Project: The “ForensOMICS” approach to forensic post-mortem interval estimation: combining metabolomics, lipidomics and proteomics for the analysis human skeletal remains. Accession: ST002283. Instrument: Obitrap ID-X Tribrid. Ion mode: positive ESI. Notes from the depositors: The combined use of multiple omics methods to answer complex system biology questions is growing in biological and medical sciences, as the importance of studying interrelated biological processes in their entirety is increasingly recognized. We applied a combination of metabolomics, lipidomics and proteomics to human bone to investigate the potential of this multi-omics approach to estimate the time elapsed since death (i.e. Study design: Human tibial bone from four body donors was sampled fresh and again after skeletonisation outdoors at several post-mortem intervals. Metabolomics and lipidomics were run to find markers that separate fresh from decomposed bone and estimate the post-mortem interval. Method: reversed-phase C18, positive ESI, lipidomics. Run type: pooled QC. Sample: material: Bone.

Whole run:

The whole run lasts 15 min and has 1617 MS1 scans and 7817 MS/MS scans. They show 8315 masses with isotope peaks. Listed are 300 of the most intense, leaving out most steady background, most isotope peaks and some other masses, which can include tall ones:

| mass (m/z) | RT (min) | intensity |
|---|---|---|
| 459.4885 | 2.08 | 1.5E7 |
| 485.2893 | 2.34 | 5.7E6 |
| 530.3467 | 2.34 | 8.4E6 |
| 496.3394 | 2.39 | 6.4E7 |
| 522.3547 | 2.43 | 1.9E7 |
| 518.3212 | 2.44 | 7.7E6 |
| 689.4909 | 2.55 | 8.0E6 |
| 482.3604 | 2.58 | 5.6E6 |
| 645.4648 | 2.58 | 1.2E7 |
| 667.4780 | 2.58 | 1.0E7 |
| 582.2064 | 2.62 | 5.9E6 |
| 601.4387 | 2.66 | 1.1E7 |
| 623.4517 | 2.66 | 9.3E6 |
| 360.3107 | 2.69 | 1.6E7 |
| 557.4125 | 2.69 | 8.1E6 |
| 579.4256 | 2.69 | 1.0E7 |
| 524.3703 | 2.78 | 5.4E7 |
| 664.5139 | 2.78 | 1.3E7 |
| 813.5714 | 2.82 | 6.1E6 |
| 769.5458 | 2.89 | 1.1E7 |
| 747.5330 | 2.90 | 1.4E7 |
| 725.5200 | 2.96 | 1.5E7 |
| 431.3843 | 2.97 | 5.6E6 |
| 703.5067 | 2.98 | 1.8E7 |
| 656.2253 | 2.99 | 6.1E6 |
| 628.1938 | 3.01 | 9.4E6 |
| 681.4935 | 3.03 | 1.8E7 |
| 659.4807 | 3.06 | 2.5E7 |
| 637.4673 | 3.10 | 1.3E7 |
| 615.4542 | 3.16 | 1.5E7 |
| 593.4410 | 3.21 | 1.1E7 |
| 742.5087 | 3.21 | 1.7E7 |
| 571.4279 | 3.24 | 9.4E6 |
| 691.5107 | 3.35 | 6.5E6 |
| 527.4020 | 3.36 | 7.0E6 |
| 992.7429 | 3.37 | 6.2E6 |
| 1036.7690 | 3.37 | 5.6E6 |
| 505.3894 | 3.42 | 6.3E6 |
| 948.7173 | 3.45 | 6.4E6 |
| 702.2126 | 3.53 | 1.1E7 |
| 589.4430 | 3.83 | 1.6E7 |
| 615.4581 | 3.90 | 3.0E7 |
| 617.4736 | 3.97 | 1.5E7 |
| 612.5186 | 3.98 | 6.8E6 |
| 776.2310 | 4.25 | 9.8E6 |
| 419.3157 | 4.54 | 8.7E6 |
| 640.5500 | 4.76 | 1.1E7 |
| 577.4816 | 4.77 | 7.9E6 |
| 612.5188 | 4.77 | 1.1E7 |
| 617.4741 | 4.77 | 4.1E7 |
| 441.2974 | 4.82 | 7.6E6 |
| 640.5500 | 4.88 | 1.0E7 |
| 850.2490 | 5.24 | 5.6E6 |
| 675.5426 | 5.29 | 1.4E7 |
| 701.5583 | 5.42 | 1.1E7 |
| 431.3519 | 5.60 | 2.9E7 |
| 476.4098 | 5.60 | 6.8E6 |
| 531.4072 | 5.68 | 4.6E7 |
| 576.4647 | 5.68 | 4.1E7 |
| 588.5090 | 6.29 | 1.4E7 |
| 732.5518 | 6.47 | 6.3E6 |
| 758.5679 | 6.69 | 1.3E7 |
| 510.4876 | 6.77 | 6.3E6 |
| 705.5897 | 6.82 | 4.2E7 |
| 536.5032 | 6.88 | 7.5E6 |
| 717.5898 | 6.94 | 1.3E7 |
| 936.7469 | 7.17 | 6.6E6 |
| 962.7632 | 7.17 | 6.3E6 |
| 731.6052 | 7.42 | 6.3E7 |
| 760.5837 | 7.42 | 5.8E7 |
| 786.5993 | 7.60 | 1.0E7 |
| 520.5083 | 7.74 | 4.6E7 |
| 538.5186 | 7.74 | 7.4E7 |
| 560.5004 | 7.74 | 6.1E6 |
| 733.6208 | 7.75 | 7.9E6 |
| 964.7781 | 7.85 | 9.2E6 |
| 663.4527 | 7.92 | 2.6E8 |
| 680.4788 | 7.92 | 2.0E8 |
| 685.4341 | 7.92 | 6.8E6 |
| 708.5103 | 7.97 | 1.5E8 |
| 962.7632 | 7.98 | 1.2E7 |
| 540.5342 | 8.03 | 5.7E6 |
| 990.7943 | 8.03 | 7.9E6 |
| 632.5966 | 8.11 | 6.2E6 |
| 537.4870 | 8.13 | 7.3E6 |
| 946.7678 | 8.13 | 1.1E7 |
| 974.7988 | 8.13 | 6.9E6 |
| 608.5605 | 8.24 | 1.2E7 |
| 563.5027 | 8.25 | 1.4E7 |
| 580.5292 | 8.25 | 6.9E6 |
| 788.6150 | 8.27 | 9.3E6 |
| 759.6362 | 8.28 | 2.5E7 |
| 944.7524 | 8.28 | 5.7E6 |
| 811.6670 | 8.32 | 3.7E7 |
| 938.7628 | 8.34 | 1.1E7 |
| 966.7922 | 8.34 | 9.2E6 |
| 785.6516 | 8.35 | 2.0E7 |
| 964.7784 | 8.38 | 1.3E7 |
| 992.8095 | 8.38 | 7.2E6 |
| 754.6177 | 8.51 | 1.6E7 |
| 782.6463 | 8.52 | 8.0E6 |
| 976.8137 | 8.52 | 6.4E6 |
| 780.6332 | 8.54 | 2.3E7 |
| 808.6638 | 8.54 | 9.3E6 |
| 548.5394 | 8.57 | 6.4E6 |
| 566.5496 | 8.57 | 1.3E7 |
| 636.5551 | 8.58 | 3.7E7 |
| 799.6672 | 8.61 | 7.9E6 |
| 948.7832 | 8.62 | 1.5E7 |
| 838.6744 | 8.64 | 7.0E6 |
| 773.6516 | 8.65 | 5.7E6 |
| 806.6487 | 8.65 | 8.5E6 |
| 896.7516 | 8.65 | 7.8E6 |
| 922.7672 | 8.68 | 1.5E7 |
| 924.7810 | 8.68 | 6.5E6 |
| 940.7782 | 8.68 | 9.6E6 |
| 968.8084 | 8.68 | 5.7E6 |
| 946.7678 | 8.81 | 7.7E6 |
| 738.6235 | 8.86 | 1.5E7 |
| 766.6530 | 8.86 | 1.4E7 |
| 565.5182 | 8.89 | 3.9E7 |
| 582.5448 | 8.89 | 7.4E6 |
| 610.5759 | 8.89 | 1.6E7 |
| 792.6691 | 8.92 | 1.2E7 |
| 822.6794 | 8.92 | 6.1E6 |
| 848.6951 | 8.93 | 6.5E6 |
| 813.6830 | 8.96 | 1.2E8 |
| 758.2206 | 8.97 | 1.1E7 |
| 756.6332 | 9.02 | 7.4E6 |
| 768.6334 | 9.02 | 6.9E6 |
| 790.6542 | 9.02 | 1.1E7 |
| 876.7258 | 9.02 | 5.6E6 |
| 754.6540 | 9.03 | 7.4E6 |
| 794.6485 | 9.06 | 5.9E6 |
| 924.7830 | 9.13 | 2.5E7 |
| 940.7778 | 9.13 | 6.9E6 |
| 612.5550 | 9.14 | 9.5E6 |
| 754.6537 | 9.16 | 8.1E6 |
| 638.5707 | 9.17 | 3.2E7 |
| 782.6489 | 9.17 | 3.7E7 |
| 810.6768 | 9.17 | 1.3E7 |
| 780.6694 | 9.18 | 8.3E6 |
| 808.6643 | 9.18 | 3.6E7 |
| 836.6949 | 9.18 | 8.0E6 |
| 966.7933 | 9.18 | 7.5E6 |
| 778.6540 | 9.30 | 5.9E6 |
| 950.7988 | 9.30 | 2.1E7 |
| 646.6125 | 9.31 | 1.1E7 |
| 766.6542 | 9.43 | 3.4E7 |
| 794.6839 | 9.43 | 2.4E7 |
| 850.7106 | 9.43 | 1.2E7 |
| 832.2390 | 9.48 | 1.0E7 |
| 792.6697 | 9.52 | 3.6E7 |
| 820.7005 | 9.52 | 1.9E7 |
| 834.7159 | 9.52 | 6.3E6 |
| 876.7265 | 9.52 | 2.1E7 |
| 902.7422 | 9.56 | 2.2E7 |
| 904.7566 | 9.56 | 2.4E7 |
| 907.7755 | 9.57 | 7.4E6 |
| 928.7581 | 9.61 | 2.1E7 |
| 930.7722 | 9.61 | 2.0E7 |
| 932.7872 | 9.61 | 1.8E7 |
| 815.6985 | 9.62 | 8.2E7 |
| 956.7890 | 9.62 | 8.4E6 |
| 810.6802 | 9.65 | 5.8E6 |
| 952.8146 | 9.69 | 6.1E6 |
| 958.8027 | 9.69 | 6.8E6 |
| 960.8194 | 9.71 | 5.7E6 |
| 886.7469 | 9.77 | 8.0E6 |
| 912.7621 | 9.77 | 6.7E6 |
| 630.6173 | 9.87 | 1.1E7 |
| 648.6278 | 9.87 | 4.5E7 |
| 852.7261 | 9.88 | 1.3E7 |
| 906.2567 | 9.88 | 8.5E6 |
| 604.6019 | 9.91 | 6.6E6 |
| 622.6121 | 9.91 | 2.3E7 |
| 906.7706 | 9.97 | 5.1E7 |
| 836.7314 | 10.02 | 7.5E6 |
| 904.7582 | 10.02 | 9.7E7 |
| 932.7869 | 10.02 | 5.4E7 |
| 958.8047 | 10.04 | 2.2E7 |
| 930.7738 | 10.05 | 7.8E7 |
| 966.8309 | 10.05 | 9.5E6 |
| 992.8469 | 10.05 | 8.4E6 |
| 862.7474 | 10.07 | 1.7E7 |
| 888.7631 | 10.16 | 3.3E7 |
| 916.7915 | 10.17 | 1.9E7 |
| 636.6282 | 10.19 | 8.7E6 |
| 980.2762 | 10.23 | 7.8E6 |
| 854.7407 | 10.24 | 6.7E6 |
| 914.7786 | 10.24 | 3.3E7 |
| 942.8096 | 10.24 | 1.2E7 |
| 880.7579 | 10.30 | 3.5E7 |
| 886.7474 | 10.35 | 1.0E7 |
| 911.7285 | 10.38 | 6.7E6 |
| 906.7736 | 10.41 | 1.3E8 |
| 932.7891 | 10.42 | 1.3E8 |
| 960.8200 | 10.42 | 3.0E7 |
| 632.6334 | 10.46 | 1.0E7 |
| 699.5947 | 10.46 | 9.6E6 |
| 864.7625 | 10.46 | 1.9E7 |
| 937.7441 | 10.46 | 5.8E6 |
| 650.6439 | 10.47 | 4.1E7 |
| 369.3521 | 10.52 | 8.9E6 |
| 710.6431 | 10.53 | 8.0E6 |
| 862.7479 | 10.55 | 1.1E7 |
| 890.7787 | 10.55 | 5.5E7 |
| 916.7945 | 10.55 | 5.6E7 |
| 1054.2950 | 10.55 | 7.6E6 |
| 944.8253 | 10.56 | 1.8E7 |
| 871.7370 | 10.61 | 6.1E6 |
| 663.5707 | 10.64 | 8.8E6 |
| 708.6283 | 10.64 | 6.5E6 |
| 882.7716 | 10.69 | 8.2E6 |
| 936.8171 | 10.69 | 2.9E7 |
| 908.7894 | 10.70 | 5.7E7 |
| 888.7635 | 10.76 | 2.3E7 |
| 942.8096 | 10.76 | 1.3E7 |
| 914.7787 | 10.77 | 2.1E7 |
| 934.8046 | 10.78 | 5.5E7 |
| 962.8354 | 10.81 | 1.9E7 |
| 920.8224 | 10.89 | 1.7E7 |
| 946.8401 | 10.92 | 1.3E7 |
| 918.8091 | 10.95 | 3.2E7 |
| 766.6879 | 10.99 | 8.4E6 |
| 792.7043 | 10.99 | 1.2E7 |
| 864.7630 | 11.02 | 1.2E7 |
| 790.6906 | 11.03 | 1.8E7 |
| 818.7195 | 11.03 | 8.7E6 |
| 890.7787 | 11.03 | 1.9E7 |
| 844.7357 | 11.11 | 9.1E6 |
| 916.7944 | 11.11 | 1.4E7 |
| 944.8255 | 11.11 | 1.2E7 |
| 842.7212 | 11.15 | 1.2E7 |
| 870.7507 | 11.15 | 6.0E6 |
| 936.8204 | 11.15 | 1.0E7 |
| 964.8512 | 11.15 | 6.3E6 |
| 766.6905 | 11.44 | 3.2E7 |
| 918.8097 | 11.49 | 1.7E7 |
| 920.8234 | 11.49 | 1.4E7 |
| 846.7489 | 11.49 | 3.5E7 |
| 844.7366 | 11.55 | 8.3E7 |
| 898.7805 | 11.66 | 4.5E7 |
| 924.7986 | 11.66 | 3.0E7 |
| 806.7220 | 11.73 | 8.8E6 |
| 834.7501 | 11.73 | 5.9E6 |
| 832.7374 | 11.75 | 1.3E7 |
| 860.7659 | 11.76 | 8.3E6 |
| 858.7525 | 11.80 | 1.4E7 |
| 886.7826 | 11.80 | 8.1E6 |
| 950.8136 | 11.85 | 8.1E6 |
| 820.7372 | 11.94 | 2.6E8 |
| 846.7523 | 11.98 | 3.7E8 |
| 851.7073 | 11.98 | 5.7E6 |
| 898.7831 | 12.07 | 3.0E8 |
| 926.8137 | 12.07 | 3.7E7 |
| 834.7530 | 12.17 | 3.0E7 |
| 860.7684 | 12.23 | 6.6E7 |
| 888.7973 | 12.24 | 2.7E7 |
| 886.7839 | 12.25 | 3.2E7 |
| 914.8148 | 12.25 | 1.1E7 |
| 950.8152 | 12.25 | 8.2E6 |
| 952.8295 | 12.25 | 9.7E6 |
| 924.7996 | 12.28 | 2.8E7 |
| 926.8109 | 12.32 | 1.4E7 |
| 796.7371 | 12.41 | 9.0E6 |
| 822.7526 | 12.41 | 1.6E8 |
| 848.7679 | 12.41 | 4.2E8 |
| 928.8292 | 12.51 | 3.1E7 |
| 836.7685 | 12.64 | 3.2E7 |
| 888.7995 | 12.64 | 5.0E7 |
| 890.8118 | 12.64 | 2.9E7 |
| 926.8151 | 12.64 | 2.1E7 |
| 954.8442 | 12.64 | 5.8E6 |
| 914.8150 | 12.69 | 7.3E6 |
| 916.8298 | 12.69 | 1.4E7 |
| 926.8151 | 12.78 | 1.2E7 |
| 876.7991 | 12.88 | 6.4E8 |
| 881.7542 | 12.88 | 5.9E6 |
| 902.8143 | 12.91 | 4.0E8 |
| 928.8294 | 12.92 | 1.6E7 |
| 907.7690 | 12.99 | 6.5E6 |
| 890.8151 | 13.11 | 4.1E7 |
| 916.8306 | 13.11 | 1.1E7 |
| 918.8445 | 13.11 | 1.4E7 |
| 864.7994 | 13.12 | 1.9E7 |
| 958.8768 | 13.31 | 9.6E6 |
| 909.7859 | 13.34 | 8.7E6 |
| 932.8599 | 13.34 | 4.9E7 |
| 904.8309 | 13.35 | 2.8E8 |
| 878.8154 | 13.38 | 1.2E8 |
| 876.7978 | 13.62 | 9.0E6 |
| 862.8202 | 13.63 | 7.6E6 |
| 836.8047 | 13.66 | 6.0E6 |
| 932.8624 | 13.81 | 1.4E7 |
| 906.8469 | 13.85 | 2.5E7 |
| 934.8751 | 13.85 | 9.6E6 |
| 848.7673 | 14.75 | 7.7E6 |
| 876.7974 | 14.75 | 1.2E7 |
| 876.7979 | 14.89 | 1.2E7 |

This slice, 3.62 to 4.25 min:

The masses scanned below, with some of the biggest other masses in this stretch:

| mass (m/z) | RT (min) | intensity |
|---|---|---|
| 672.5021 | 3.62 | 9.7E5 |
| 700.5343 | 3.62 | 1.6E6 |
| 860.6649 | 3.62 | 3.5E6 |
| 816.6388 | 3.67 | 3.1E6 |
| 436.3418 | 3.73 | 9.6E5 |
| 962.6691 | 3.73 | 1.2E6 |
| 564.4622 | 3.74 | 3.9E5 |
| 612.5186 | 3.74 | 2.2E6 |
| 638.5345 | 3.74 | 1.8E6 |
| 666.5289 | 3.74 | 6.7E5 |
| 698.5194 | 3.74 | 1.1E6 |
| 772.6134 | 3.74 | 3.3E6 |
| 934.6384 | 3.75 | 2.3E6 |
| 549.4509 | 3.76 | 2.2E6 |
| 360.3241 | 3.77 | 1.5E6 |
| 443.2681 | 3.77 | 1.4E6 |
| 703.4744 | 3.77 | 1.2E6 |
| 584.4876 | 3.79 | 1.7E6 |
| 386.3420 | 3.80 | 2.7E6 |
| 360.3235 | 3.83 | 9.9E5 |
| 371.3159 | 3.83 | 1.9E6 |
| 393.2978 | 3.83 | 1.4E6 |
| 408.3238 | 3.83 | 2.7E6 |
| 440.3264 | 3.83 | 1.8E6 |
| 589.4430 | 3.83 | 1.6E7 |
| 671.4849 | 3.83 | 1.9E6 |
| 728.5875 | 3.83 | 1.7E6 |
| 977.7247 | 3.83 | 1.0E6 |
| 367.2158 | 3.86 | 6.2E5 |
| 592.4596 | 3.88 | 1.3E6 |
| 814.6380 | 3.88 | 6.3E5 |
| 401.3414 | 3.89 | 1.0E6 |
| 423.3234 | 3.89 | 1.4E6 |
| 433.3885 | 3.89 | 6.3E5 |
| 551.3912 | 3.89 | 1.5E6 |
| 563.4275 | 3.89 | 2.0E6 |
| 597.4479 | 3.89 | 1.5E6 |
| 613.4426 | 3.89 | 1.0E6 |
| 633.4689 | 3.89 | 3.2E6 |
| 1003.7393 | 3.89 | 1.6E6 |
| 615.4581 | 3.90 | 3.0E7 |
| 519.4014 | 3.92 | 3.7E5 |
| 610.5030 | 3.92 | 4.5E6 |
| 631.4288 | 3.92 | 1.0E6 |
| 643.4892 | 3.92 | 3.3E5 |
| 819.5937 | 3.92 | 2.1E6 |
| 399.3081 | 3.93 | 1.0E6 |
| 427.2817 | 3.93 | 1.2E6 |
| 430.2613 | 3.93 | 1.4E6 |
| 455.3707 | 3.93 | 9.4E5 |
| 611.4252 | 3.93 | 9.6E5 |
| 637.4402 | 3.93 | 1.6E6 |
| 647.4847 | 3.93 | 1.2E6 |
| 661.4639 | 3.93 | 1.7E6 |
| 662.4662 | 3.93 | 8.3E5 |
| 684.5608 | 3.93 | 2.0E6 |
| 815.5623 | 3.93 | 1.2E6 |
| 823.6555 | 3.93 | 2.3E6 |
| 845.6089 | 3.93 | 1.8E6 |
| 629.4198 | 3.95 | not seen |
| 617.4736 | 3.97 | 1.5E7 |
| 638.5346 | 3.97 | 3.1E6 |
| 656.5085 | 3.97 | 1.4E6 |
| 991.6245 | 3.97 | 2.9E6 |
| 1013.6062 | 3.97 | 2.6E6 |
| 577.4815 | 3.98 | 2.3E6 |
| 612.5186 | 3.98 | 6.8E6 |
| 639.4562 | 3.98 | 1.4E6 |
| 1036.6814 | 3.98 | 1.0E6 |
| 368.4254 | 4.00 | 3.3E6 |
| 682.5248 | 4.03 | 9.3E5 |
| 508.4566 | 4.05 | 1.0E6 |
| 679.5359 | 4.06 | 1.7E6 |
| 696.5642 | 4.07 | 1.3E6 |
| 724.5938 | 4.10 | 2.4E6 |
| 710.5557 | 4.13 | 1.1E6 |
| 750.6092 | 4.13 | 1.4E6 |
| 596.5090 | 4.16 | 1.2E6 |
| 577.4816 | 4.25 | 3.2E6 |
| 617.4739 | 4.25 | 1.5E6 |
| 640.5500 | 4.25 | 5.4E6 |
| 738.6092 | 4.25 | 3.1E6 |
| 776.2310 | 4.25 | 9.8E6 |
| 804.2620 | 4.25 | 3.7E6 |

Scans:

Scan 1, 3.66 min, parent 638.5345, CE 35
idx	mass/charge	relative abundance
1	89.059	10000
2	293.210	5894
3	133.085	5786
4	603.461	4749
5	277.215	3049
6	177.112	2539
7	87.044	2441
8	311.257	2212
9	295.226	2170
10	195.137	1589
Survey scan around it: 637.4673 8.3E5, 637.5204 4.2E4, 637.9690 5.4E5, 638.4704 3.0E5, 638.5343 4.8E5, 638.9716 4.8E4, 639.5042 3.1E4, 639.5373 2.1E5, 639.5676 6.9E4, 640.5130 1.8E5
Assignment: Ion formula probably C38H72NO6+. The spectrum may be mixed.
Peak assignments: m/z 87.044 C4H7O2+; m/z 195.137 C12H19O2+; m/z 277.215 C18H29O2+; m/z 293.210 C18H29O3+; m/z 295.226 C18H31O3+; m/z 311.257 C19H35O3+

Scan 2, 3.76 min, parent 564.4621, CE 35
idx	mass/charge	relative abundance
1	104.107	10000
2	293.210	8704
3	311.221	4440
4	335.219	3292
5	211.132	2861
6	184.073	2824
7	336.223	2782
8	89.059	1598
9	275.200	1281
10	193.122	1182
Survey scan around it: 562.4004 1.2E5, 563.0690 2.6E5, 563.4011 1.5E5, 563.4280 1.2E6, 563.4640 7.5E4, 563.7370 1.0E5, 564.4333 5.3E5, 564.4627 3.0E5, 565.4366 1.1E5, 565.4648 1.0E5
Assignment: Ranked ion formulas (unconfirmed): C34H62NO5+ 0.63. If C34H62NO5+: peaks explained: 311.221 C18H31O4+, 293.210 C18H29O3+, 275.200 C18H27O2+, 211.132 C12H19O3+, 193.122 C12H17O2+. The spectrum may be mixed.

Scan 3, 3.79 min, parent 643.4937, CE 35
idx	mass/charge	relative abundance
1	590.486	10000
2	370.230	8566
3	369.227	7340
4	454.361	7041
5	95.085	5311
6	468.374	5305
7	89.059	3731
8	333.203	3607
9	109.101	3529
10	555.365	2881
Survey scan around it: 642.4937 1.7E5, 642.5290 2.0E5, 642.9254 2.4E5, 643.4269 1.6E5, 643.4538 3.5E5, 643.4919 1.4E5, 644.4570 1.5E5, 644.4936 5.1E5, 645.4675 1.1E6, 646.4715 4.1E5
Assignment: By mass alone: 109.101 C8H13+, 95.085 C7H11+, 89.059 C4H9O2+. Commonly read as 89.059 (polyethylene glycol unit), though other structures fit. The spectrum may be mixed.

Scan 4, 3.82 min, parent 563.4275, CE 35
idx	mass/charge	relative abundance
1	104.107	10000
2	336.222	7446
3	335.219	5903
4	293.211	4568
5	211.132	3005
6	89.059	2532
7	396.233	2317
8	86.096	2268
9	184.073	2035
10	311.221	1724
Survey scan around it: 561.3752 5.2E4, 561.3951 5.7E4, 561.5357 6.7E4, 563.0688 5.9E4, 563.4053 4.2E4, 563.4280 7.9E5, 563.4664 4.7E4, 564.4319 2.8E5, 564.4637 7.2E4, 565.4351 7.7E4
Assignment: By mass alone: 104.107 C5H14NO+, 89.059 C4H9O2+, 86.096 C5H12N+. Commonly read as 104.107 (choline), 89.059 (polyethylene glycol unit), though other structures fit.

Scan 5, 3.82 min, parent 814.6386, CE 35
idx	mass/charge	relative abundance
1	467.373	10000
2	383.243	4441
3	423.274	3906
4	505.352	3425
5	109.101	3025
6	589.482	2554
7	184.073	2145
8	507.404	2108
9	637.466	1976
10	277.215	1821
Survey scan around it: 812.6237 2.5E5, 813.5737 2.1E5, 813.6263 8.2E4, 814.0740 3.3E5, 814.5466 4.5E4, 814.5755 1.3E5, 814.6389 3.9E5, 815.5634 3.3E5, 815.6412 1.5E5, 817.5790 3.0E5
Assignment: By mass alone: 109.101 C8H13+. The spectrum may be mixed.

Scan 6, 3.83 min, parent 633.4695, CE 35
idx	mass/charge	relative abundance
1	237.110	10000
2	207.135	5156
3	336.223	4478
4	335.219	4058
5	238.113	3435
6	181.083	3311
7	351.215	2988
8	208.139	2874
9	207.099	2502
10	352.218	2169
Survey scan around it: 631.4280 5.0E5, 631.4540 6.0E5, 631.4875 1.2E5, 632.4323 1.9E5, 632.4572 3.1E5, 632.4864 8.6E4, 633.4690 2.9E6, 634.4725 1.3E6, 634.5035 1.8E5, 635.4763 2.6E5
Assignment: Ion formula probably C36H66NaO7+.
Structure candidates for C36H66O7 [M+Na]+, most likely first: CCCCCC=CCC(O)C(O)CCCCCCCC(=O)OOC(=O)CCCCCCCC=CCC(O)CCCCCC (in silico): 0.11; CCCCCCC(O)CC=CCCCCCCCC(=O)OOOC(=O)CCCCCCCC=CCC(O)CCCCCC: 0.10; none of these: 0.79
Peak assignments: m/z 181.083 C8H14NaO3+; m/z 207.099 C10H16NaO3+; m/z 207.135 C11H20NaO2+; m/z 237.110 C11H18NaO4+; m/z 351.215 C20H31O5+

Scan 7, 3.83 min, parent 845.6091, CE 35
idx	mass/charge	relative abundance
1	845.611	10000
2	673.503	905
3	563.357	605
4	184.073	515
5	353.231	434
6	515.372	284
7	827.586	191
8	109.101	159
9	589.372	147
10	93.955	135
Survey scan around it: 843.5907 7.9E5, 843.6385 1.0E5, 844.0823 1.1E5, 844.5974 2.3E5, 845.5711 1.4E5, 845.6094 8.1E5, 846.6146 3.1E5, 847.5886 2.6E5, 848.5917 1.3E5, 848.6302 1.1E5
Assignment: By mass alone: 109.101 C8H13+.

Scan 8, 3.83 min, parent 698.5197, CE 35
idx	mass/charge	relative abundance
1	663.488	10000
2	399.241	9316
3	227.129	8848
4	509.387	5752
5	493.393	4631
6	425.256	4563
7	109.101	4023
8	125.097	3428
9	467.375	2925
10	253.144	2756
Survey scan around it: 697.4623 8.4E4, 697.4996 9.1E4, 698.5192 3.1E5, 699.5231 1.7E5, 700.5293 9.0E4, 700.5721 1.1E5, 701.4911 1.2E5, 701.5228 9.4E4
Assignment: Ion formula probably C39H72NO9+.

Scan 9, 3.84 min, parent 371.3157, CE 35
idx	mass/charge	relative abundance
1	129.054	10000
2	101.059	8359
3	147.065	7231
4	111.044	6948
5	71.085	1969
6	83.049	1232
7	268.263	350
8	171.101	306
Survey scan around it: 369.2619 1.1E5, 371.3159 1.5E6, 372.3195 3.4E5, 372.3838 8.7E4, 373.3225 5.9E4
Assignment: [M+H]+, C22H42O4, CCCCC(CC)COC(=O)CCCCC(=O)OCC(CC)CCCC, Di(2-ethylhexyl) adipate [level 2].
Peak assignments: m/z 71.085 C5H11+; m/z 83.049 C5H7O+; m/z 101.059 C5H9O2+; m/z 111.044 C6H7O2+; m/z 129.054 C6H9O3+; m/z 147.065 C6H11O4+

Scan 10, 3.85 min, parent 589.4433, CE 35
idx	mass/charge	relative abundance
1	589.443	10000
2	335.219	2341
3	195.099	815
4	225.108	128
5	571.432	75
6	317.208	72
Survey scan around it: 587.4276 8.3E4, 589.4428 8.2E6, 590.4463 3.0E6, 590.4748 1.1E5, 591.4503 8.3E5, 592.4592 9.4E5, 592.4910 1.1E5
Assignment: Ranked ion formulas (unconfirmed): C34H62NaO6+ 0.44.

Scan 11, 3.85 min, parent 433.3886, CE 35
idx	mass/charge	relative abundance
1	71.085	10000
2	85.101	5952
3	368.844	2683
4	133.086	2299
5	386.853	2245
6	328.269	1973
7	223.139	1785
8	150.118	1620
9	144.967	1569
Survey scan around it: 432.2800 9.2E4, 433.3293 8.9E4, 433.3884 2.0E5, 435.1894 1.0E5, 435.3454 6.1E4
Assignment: Ion formula probably C25H53O5+. This scan alone may not settle the call.
Structure candidates for C25H52O5 [M+H]+, most likely first: 2-[2-[2-(2-heptadecoxyethoxy)ethoxy]ethoxy]ethanol, CCCCCCCCCCCCCCCCCOCCOCCOCCOCCO: 0.11; 1-[2-[2-[2-(2-pentoxyethoxy)ethoxy]ethoxy]ethoxy]dodecane, CCCCCCCCCCCCOCCOCCOCCOCCOCCCCC: 0.04; none of these: 0.85
Peak assignments: m/z 71.085 C5H11+; m/z 85.101 C6H13+

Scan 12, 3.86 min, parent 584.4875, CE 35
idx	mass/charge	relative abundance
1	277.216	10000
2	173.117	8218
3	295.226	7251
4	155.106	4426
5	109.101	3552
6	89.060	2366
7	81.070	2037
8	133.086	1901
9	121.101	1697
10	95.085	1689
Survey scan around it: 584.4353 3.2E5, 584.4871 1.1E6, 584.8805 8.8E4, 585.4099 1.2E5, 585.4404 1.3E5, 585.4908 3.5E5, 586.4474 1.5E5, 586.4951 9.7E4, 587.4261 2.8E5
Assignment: Ion formula probably C34H66NO6+.
Peak assignments: m/z 81.070 C6H9+; m/z 95.085 C7H11+; m/z 109.101 C8H13+; m/z 121.101 C9H13+; m/z 155.106 C9H15O2+; m/z 173.117 C9H17O3+; m/z 277.216 C18H29O2+; m/z 295.226 C18H31O3+

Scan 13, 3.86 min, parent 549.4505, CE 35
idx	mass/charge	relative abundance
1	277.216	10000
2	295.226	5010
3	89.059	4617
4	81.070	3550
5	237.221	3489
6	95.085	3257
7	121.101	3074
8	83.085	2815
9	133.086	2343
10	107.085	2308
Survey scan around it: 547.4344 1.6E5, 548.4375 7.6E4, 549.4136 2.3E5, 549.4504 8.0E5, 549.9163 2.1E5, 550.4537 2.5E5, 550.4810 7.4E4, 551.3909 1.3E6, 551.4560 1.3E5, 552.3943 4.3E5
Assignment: Elutes with scan 12, and the two masses fit one molecule, C34H62O6, as [M+NH4]+ there and [M+H-H2O]+ here. Without that clue: By mass alone: 133.086 C6H13O3+, 121.101 C9H13+, 107.085 C8H11+, 95.085 C7H11+, 89.059 C4H9O2+, 83.085 C6H11+, 81.070 C6H9+. Commonly read as 133.086 (polyethylene glycol unit), 89.059 (polyethylene glycol unit), though other structures fit.

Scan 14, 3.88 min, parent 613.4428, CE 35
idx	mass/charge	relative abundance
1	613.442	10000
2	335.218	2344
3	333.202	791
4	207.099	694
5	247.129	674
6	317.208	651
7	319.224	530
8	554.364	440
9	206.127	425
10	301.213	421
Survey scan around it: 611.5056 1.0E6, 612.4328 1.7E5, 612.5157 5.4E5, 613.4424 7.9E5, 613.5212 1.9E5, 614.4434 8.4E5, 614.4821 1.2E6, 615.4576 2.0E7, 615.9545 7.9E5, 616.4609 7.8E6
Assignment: No annotation.

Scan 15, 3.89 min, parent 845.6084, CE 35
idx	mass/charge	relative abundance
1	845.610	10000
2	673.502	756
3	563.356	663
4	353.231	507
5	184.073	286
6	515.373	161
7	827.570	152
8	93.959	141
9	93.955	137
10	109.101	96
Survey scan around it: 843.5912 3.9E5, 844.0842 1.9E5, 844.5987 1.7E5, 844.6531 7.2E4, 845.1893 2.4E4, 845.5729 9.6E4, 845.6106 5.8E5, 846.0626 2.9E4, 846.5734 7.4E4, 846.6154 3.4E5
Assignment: By mass alone: 109.101 C8H13+.

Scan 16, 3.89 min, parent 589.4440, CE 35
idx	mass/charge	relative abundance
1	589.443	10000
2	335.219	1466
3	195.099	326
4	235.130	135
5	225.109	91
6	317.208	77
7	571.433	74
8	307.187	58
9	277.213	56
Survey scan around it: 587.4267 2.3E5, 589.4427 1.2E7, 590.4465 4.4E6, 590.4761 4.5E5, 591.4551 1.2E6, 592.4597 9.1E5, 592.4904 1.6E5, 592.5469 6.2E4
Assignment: Elutes with scan 12, and together they fit one molecule, C34H62O6, as [M+NH4]+ there and [M+Na]+ here. From this scan alone: Ranked ion formulas (unconfirmed): C34H62NaO6+ 0.25.

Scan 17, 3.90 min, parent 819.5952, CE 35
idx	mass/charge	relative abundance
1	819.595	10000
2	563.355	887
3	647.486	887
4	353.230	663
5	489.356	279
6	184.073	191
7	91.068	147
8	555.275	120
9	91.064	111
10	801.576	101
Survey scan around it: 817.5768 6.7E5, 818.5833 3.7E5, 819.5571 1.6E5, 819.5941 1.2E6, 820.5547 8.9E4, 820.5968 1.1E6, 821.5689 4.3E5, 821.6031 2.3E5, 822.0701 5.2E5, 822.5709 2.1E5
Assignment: No annotation.

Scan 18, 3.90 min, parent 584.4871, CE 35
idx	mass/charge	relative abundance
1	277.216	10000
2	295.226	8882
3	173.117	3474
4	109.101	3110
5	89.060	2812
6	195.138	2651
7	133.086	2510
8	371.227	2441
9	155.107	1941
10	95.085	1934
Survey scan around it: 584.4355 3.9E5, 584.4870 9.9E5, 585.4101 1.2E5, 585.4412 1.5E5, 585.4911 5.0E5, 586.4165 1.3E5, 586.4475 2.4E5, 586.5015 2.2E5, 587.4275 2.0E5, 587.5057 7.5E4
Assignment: Ion formula probably C34H66NO6+.
Peak assignments: m/z 95.085 C7H11+; m/z 109.101 C8H13+; m/z 155.107 C9H15O2+; m/z 173.117 C9H17O3+; m/z 195.138 C12H19O2+; m/z 277.216 C18H29O2+; m/z 295.226 C18H31O3+

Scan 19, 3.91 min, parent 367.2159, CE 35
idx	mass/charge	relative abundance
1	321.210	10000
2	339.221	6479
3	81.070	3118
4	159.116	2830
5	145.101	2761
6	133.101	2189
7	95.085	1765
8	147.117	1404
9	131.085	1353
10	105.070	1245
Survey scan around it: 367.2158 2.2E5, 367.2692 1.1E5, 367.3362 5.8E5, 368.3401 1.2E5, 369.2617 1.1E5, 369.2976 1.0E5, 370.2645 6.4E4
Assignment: Ranked ion formulas (unconfirmed): C18H31N4O2S+ 0.72; C19H37Cl2O2+ 0.11. The first would be C18H30N4O2S as [M+H]+. If C18H31N4O2S+: assigned product ions: 339.221 C17H31N4OS+, 321.210 C17H29N4S+, 159.116 C12H15+, 147.117 C11H15+, 145.101 C11H13+, 133.101 C10H13+, 131.085 C10H11+, 105.070 C8H9+, 95.085 C7H11+, 81.070 C6H9+. Mass differences fit CO to 339.221, CH2O2 to 321.210. The spectrum may be mixed.

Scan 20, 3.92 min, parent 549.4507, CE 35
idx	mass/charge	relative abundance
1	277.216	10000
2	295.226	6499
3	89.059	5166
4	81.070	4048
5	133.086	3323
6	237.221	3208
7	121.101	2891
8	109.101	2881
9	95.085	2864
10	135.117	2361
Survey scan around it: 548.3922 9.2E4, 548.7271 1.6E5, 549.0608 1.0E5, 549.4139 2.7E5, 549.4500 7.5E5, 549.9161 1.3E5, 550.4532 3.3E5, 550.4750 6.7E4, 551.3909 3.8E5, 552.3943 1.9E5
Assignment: Appears at about the same time as scan 12, and the two masses fit one molecule, C34H62O6, as [M+NH4]+ there and [M+H-H2O]+ here. Without that clue: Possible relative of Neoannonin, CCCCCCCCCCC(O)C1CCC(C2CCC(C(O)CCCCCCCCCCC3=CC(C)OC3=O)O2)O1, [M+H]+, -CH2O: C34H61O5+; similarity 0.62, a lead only. By mass alone: 135.117 C10H15+, 133.086 C6H13O3+, 121.101 C9H13+, 109.101 C8H13+, 95.085 C7H11+, 89.059 C4H9O2+, 81.070 C6H9+. Commonly read as 133.086 (polyethylene glycol unit), 89.059 (polyethylene glycol unit), though other structures fit.

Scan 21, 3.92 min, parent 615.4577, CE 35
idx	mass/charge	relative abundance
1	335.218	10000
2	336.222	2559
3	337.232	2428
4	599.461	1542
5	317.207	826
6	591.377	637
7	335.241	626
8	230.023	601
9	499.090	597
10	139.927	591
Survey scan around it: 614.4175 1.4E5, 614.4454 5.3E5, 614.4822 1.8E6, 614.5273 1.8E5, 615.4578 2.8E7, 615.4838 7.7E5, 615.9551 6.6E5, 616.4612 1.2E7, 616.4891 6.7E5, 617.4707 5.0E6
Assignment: Ion formula probably C36H64NaO6+.
Peak assignments: m/z 317.207 C18H30NaO3+; m/z 335.218 C18H32NaO4+; m/z 335.241 C17H35O6+

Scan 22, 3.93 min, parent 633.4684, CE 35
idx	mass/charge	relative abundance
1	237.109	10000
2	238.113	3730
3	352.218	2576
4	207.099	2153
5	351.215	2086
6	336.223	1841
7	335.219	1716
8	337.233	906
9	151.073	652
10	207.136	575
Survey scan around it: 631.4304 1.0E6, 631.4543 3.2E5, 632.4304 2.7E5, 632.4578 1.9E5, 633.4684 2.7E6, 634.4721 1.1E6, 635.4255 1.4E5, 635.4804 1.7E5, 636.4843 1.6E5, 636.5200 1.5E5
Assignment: Ion formula probably C36H66NaO7+.
Structure candidates for C36H66O7 [M+Na]+, most likely first: CCCCCC=CCC(O)C(O)CCCCCCCC(=O)OOC(=O)CCCCCCCC=CCC(O)CCCCCC (in silico): 0.11; CCCCCCC(O)CC=CCCCCCCCC(=O)OOOC(=O)CCCCCCCC=CCC(O)CCCCCC: 0.10; none of these: 0.79
Peak assignments: m/z 151.073 C7H12NaO2+; m/z 207.099 C10H16NaO3+; m/z 207.136 C11H20NaO2+; m/z 237.109 C11H18NaO4+; m/z 335.219 C18H32NaO4+; m/z 337.233 C18H34NaO4+; m/z 351.215 C20H31O5+

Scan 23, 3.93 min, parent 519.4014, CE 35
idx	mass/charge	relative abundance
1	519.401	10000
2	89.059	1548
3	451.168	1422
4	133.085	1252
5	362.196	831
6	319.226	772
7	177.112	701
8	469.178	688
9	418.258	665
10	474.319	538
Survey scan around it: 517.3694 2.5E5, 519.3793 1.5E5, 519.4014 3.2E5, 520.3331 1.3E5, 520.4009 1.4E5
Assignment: By mass alone: 133.085 C6H13O3+, 89.059 C4H9O2+. Commonly read as 133.085 (polyethylene glycol unit), 89.059 (polyethylene glycol unit), though other structures fit.

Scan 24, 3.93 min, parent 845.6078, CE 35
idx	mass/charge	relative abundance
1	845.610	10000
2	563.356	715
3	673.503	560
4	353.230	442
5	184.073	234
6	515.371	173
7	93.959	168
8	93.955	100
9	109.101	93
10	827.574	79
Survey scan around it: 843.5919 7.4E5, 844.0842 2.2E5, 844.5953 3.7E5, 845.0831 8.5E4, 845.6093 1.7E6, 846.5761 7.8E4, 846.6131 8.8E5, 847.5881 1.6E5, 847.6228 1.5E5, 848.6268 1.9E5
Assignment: By mass alone: 109.101 C8H13+.

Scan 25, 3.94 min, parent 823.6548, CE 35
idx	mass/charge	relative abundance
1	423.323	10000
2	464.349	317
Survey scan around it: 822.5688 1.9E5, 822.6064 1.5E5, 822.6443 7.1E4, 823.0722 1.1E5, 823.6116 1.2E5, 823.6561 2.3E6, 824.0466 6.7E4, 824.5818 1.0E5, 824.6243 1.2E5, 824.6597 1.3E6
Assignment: Ion formula probably C54H88NaO4+.

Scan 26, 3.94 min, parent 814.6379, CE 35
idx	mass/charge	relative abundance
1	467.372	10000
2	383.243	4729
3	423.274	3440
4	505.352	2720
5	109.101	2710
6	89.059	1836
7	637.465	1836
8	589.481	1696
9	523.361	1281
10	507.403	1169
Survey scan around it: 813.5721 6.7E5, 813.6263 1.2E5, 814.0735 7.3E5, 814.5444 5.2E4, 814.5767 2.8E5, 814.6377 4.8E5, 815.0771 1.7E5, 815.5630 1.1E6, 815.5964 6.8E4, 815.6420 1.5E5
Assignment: By mass alone: 109.101 C8H13+, 89.059 C4H9O2+. Commonly read as 89.059 (polyethylene glycol unit), though other structures fit. The spectrum may be mixed.

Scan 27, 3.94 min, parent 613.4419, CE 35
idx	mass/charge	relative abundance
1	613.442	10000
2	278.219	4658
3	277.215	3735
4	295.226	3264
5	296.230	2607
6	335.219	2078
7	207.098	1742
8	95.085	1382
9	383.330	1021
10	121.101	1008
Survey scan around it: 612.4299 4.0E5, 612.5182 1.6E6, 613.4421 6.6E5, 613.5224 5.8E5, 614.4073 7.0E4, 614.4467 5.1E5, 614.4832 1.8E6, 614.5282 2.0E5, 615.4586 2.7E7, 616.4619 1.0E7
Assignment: Ion formula probably C36H62NaO6+. This scan alone may not settle the call.
Peak assignments: m/z 95.085 C7H11+; m/z 121.101 C9H13+; m/z 207.098 C10H16NaO3+; m/z 277.215 C18H29O2+; m/z 295.226 C18H31O3+; m/z 335.219 C18H32NaO4+; m/z 383.330 C27H43O+; m/z 613.442 precursor

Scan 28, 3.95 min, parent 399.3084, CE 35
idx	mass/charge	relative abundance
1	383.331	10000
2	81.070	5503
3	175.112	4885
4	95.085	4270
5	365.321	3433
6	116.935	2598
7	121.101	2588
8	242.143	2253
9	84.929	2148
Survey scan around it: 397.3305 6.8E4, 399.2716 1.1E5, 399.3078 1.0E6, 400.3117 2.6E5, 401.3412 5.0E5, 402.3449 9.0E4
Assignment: Mass differences fit H2S to 365.321. By mass alone: 121.101 C9H13+, 95.085 C7H11+, 81.070 C6H9+.

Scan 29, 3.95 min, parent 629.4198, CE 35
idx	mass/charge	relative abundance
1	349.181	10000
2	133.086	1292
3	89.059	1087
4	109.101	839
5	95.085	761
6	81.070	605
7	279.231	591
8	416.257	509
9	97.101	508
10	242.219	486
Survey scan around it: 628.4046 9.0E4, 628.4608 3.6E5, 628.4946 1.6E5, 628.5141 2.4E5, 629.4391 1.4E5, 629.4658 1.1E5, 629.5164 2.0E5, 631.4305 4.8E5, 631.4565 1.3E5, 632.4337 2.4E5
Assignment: By mass alone: 133.086 C6H13O3+, 109.101 C8H13+, 97.101 C7H13+, 95.085 C7H11+, 89.059 C4H9O2+, 81.070 C6H9+.

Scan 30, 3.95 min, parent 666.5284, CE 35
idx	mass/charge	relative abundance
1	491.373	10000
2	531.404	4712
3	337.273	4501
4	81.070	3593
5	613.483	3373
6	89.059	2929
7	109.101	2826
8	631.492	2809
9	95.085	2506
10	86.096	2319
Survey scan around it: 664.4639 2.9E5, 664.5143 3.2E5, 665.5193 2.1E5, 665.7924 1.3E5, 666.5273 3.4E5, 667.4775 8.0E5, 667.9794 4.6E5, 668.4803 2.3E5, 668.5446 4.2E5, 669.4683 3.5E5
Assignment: Ion formula probably C39H72NO7+.
Peak assignments: m/z 81.070 C6H9+; m/z 95.085 C7H11+; m/z 109.101 C8H13+; m/z 337.273 C21H37O3+; m/z 491.373 C30H51O5+; m/z 613.483 C39H65O5+; m/z 631.492 C39H67O6+

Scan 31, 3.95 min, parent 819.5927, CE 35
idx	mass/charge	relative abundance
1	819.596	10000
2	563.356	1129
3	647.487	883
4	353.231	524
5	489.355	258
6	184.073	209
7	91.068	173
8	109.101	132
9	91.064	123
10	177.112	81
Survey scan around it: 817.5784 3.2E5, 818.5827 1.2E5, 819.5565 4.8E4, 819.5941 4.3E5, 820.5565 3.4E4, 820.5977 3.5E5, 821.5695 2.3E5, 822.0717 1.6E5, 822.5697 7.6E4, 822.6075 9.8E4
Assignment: By mass alone: 109.101 C8H13+.

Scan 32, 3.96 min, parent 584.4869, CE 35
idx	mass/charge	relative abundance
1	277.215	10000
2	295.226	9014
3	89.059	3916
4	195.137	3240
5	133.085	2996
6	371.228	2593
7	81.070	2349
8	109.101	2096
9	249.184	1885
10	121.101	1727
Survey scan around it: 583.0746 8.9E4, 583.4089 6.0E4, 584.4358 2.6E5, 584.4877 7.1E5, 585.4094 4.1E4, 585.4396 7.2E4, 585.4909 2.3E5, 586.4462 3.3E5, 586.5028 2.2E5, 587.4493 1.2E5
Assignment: Ion formula probably C34H66NO6+.
Peak assignments: m/z 81.070 C6H9+; m/z 109.101 C8H13+; m/z 121.101 C9H13+; m/z 195.137 C12H19O2+; m/z 249.184 C16H25O2+; m/z 277.215 C18H29O2+; m/z 295.226 C18H31O3+

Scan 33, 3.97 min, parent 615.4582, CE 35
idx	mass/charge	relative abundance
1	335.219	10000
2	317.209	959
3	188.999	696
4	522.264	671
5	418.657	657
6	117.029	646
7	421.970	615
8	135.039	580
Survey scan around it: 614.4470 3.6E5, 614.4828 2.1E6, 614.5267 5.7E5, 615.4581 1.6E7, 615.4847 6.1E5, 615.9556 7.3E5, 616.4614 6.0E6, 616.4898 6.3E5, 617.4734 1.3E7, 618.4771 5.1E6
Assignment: Ion formula probably C36H64NaO6+.
Peak assignments: m/z 317.209 C18H30NaO3+; m/z 335.219 C18H32NaO4+

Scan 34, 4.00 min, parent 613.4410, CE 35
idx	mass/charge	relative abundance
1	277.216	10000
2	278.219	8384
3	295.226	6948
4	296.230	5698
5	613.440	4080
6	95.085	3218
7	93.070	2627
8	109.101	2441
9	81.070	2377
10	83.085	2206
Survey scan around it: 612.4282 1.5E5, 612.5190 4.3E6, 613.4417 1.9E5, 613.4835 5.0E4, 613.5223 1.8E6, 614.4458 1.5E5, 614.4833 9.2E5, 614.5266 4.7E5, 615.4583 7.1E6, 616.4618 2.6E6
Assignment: Ion formula probably C36H62NaO6+. This scan alone may not settle the call. The spectrum may be mixed.
Peak assignments: m/z 81.070 C6H9+; m/z 83.085 C6H11+; m/z 93.070 C7H9+; m/z 95.085 C7H11+; m/z 109.101 C8H13+; m/z 277.216 C18H29O2+; m/z 295.226 C18H31O3+; m/z 613.440 precursor

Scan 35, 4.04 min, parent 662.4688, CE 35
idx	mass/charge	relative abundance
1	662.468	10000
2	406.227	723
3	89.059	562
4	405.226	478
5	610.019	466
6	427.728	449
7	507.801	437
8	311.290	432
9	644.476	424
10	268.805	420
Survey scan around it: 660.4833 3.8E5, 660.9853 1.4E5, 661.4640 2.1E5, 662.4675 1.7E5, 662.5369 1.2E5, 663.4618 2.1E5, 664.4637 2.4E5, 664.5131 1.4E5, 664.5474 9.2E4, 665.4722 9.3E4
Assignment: Ion formula probably C31H68NO13+. This scan alone may not settle the call.

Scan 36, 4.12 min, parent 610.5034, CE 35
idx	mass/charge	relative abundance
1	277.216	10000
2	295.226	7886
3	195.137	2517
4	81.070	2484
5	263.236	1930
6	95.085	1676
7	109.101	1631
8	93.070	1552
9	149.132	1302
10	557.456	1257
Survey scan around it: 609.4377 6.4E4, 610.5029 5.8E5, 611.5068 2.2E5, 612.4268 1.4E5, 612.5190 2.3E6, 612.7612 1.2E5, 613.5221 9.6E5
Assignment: Appears at about the same time as scan 21, and together they fit one molecule, C36H64O6, as [M+Na]+ there and [M+NH4]+ here. So this ion is probably C36H68NO6+.
Peak assignments: m/z 81.070 C6H9+; m/z 93.070 C7H9+; m/z 95.085 C7H11+; m/z 109.101 C8H13+; m/z 149.132 C11H17+; m/z 195.137 C12H19O2+; m/z 263.236 C18H31O+; m/z 277.216 C18H29O2+; m/z 295.226 C18H31O3+; m/z 557.456 C36H61O4+

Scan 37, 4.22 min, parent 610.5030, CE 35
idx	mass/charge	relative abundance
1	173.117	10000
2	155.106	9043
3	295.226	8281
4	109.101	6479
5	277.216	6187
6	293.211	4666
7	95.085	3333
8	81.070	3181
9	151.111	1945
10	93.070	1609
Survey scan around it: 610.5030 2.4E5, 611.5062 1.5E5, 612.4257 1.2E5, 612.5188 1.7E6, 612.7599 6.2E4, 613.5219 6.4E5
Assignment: This mass peaks at the same time as that of scan 21, and the two masses fit one molecule, C36H64O6, as [M+Na]+ there and [M+NH4]+ here. So this ion is probably C36H68NO6+.
Peak assignments: m/z 81.070 C6H9+; m/z 93.070 C7H9+; m/z 95.085 C7H11+; m/z 109.101 C8H13+; m/z 151.111 C10H15O+; m/z 155.106 C9H15O2+; m/z 173.117 C9H17O3+; m/z 277.216 C18H29O2+; m/z 293.211 C18H29O3+; m/z 295.226 C18H31O3+

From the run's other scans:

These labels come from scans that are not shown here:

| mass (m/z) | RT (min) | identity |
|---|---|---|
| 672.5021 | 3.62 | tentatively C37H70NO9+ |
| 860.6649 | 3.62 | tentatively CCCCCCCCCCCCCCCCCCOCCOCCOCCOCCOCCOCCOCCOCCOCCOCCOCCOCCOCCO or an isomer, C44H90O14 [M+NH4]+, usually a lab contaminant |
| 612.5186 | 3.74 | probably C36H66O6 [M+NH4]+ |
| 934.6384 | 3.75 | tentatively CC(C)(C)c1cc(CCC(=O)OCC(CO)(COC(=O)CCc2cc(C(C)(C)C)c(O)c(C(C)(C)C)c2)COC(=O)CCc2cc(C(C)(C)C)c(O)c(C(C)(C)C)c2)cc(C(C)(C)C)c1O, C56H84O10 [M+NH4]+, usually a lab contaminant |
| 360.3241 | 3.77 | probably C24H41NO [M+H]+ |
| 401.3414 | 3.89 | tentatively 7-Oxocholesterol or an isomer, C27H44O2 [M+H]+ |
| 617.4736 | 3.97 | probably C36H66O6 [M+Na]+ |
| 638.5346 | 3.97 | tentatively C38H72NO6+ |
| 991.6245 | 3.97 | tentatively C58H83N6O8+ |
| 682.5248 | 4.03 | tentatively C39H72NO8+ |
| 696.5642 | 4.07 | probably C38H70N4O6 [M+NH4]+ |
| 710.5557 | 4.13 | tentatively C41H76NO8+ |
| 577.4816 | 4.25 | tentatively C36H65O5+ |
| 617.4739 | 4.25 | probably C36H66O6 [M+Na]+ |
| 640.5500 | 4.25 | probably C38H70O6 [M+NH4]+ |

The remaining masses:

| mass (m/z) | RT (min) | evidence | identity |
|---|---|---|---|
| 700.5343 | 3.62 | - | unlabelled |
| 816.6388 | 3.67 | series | likely a PEG-type polymer or detergent, in a series with steps of C2H4O |
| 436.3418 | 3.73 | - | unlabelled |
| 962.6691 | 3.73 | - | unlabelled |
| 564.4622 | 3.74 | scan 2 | unlabelled |
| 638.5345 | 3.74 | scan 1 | tentatively C38H72NO6+ (the spectrum may be mixed) |
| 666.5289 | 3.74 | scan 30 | tentatively C39H72NO7+ |
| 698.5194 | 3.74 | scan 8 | tentatively C39H72NO9+ |
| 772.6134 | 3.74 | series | likely a PEG-type polymer or detergent, in a series with steps of C2H4O |
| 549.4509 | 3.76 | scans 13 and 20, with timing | probably [M+H-H2O]+ of the molecule that gives 584.4876 (tentatively C34H62O6) |
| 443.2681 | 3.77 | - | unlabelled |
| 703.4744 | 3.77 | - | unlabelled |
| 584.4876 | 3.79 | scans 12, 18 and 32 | tentatively C34H66NO6+, which with 589.4430 and 549.4509 fits [M+NH4]+ of C34H62O6 |
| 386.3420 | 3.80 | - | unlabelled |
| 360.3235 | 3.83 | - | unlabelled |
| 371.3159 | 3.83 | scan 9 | putatively Di(2-ethylhexyl) adipate, C22H42O4 [M+H]+, usually a lab contaminant |
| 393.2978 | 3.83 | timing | probably [M+Na]+ of the molecule that gives 371.3159 (putatively Di(2-ethylhexyl) adipate), usually a lab contaminant |
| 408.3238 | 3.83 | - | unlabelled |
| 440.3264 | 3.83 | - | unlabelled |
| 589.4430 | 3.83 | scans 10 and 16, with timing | probably [M+Na]+ of the molecule that gives 584.4876 (tentatively C34H62O6) |
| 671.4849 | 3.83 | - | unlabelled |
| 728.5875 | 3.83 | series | likely a PEG-type polymer or detergent, in a series with steps of C2H4O |
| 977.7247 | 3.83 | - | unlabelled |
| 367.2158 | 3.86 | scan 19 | unlabelled |
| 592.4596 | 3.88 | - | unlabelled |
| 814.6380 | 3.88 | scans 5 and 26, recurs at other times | unlabelled (perhaps background, or a peak's tail) |
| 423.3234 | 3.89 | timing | probably [M+Na]+ of the molecule that gives 401.3414 (tentatively 7-Oxocholesterol or an isomer) |
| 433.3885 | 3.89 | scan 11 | tentatively C25H53O5+ |
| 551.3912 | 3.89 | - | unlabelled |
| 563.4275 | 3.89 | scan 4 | unlabelled |
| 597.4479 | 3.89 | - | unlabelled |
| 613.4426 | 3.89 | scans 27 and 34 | tentatively C36H62NaO6+ |
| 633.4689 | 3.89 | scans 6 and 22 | tentatively C36H66NaO7+ |
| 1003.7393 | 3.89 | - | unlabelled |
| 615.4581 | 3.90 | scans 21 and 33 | tentatively C36H64NaO6+ |
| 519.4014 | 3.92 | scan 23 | unlabelled |
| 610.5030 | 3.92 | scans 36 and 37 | probably C36H64O6 [M+NH4]+ |
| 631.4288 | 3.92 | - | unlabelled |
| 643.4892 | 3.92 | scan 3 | unlabelled |
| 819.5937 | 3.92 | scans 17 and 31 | unlabelled |
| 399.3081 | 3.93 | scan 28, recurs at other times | unlabelled (perhaps background, or a peak's tail) |
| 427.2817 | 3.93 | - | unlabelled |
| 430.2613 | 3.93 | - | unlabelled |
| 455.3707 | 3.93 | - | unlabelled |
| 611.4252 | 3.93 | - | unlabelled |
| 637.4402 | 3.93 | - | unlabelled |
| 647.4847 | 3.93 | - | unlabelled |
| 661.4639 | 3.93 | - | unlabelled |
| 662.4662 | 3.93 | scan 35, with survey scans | probably an isotope peak of 661.4639, and not the ion that its scan alone suggests |
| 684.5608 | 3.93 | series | likely a PEG-type polymer or detergent, in a series with steps of C2H4O |
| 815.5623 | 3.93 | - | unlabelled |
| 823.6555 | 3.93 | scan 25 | tentatively C54H88NaO4+ |
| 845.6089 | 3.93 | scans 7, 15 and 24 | unlabelled |
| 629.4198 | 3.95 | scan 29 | unlabelled |
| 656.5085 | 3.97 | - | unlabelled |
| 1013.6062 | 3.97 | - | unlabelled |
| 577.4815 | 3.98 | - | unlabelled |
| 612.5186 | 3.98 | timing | probably [M+NH4]+ of the molecule that gives 617.4736 (C36H66O6) |
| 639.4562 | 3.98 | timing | probably [M+2Na-H]+ of the molecule that gives 617.4736 (C36H66O6) |
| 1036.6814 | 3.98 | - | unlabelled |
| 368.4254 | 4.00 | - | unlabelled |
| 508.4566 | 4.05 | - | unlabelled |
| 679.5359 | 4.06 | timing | probably [M+H]+ of the molecule that gives 696.5642 (C38H70N4O6) |
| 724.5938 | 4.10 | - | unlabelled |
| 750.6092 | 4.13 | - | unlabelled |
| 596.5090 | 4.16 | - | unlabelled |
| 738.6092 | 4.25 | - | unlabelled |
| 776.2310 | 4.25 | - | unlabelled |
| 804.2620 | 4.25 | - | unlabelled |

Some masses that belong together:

- At 3.79 min, 3 masses probably come from one molecule, C34H62O6: 584.4876 [M+NH4]+, 589.4430 [M+Na]+ and 549.4509 [M+H-H2O]+.
- At 3.83 min, 2 masses probably come from one molecule, putatively Di(2-ethylhexyl) adipate (C22H42O4), usually a lab contaminant: 371.3159 [M+H]+ and 393.2978 [M+Na]+.
- At 3.89 min, 2 masses probably come from one molecule, tentatively 7-Oxocholesterol or an isomer (C27H44O2): 401.3414 [M+H]+ and 423.3234 [M+Na]+.
- At 3.97 min, 3 masses probably come from one molecule, C36H66O6: 617.4736 [M+Na]+, 612.5186 [M+NH4]+ and 639.4562 [M+2Na-H]+.
- At 4.07 min, 2 masses probably come from one molecule, C38H70N4O6: 696.5642 [M+NH4]+ and 679.5359 [M+H]+.